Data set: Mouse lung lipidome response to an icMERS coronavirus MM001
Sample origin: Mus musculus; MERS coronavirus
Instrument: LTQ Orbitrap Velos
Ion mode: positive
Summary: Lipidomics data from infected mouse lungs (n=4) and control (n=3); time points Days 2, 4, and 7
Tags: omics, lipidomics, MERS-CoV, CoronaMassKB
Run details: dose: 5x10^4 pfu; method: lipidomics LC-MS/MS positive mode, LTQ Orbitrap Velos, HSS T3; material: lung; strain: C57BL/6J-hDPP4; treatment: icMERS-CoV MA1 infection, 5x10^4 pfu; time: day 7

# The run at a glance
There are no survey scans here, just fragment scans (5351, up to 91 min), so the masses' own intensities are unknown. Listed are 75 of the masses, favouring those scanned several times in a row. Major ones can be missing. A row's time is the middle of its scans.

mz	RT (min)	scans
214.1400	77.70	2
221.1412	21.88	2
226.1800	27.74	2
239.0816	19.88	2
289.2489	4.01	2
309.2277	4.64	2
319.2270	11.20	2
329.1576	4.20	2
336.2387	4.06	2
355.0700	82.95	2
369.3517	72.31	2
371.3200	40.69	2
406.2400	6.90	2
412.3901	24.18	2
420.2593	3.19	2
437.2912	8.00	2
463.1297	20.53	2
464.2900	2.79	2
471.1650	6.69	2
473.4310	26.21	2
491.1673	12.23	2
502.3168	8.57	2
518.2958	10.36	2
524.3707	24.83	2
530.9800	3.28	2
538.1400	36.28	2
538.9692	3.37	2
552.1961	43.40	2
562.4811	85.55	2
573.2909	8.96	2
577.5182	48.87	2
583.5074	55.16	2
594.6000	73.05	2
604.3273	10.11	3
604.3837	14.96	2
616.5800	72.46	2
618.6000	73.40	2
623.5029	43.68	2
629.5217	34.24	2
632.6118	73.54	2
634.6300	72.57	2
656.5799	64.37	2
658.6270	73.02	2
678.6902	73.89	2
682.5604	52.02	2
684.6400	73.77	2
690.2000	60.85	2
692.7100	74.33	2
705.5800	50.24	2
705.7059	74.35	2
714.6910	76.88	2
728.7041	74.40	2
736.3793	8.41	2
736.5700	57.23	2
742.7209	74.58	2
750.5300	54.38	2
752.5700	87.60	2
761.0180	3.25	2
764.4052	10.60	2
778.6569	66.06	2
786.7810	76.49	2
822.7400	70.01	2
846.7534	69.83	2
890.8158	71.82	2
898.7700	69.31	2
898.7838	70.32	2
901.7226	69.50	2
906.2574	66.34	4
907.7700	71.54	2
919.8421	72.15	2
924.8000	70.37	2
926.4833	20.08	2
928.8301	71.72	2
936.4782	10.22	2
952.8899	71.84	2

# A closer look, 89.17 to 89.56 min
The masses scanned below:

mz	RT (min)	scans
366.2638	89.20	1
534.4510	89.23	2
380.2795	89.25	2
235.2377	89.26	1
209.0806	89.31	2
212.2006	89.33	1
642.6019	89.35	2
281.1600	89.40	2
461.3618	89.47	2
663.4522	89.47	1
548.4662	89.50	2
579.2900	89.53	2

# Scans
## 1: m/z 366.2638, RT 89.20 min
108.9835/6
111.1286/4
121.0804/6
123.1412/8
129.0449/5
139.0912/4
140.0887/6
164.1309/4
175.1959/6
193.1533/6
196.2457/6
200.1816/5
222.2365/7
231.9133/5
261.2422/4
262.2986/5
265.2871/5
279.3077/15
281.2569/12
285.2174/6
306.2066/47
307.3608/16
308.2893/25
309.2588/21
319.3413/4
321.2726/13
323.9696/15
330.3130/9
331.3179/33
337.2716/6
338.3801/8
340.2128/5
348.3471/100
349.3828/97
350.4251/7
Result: Ion formula probably C21H36NO4+. Much of the strong signal is not assigned to this ion.

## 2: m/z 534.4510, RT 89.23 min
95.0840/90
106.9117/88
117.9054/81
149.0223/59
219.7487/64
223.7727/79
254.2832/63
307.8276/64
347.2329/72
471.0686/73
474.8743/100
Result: Ion formula probably C33H60NO4+.

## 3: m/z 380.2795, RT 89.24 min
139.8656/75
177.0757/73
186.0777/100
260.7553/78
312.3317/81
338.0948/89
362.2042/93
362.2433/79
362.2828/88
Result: Ion formula probably C22H38NO4+.

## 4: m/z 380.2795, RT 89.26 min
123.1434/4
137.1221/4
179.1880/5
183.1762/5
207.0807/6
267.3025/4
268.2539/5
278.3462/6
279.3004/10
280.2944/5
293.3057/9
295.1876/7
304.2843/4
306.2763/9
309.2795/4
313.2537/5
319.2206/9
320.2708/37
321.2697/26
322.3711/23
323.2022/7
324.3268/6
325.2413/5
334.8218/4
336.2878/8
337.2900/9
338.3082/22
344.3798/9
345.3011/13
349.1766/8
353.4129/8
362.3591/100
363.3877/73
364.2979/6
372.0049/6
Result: Ion formula probably C22H38NO4+. Much of the strong signal is not assigned to this ion.

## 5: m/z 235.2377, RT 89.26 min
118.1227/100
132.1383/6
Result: The ion is C12H31N2O2+.
Fragment ions:
118.1227: C6H16NO+
132.1383: C7H18NO+

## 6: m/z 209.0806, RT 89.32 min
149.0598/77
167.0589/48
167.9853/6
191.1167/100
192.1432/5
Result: Ion formula probably C11H13O4+. Much of the strong signal is not assigned to this ion.

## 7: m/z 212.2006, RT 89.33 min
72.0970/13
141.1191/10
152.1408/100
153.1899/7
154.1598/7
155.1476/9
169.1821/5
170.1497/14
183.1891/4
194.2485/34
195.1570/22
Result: Ion formula probably C13H26NO+. Much of the strong signal is not assigned to this ion.

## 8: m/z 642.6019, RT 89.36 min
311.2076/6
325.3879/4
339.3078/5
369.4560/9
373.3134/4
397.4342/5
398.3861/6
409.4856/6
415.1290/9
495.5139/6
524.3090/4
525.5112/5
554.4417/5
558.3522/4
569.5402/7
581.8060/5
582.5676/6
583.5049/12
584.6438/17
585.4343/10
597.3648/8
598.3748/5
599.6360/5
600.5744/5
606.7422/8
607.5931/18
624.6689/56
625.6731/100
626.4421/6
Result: Ion formula probably C39H80NO5+.

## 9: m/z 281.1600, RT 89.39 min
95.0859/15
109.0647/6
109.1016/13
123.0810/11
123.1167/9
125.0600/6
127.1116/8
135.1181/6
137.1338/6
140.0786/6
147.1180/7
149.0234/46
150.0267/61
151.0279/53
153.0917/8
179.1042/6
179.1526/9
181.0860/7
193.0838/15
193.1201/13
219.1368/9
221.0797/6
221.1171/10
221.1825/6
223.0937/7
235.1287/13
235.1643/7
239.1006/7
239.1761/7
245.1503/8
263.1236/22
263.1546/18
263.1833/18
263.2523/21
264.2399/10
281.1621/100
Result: Not annotated.

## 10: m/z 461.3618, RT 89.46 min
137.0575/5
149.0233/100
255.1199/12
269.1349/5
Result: C29H49O4+; most likely C29H48O4 as [M+H]+. No structure assigned.
Ranked candidates for C29H48O4 [M+H]+:
1-O-decyl 2-O-undecyl benzene-1,2-dicarboxylate, CCCCCCCCCCCOC(=O)c1ccccc1C(=O)OCCCCCCCCCC 0.16
2-henicosoxycarbonylbenzoic acid, CCCCCCCCCCCCCCCCCCCCCOC(=O)c1ccccc1C(=O)O 0.10
2-O-heptan-2-yl 1-O-tetradecyl benzene-1,2-dicarboxylate, CCCCCCCCCCCCCCOC(=O)c1ccccc1C(=O)OC(C)CCCCC 0.03
other 0.71
Fragment ions:
149.0233: C8H5O3+

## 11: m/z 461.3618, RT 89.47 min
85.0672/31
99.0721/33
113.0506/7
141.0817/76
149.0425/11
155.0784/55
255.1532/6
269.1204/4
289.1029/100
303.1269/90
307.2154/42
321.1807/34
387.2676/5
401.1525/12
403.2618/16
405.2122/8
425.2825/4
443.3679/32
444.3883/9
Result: The ion is C29H49O4+. This scan alone may not settle the call. Much of the strong signal is not assigned to this ion.

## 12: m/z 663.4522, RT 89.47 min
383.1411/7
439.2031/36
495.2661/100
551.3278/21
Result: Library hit: Tris(2,4-di-tert-butylphenyl)phosphate; C42H63O4P; [M+H]+; CC(C)(C)c1ccc(OP(=O)(Oc2ccc(C(C)(C)C)cc2C(C)(C)C)Oc2ccc(C(C)(C)C)cc2C(C)(C)C)c(C(C)(C)C)c1. Belongs to Organic acids and derivatives / Organic phosphoric acids and derivatives.
Fragment ions:
383.1411: C22H24O4P+
439.2031: C26H32O4P+
495.2661: C30H40O4P+
551.3278: C34H48O4P+

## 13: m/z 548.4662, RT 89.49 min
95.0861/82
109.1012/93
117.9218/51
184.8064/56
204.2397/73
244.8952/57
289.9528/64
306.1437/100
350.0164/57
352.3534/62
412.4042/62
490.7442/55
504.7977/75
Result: Ion formula probably C34H62NO4+. This scan alone may not settle the call.

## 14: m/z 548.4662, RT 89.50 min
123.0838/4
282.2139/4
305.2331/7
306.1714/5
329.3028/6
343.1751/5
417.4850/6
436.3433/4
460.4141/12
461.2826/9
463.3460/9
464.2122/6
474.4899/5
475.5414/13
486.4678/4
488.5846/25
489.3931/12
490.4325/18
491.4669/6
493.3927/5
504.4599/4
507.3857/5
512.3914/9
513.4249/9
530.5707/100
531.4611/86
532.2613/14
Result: Ion formula probably C34H62NO4+. This scan alone may not settle the call.

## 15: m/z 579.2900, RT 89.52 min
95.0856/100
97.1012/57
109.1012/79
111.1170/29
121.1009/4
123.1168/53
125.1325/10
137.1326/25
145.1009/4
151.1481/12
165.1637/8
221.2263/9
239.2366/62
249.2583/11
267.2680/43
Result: By mass alone: 165.1637 C12H21+, 151.1481 C11H19+, 137.1326 C10H17+, 125.1325 C9H17+, 123.1168 C9H15+, 111.1170 C8H15+, 109.1012 C8H13+, 97.1012 C7H13+, 95.0856 C7H11+. Ranked ion formulas (unconfirmed): C29H43N2O10+ 0.11.

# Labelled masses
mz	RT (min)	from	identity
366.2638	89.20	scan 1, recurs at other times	tentatively C21H36NO4+ (the spectrum may be mixed) (perhaps background, or a peak's tail)
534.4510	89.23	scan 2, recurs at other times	tentatively C33H60NO4+ (perhaps background, or a peak's tail)
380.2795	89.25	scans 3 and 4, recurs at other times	tentatively C22H38NO4+ (perhaps background, or a peak's tail)
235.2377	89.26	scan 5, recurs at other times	C12H31N2O2+ (perhaps background, or a peak's tail)
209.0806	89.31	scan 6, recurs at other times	tentatively C11H13O4+ (the spectrum may be mixed) (perhaps background, or a peak's tail)
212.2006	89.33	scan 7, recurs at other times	tentatively C13H26NO+ (the spectrum may be mixed) (perhaps background, or a peak's tail)
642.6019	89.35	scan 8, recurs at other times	tentatively C39H80NO5+ (perhaps background, or a peak's tail)
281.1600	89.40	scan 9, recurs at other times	not assigned (perhaps background, or a peak's tail)
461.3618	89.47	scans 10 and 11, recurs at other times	probably C29H48O4 [M+H]+ (perhaps background, or a peak's tail)
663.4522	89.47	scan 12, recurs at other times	putatively Tris(2,4-di-tert-butylphenyl)phosphate, C42H63O4P [M+H]+, usually a lab contaminant (perhaps background, or a peak's tail)
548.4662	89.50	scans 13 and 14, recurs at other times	tentatively C34H62NO4+ (perhaps background, or a peak's tail)
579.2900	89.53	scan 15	not assigned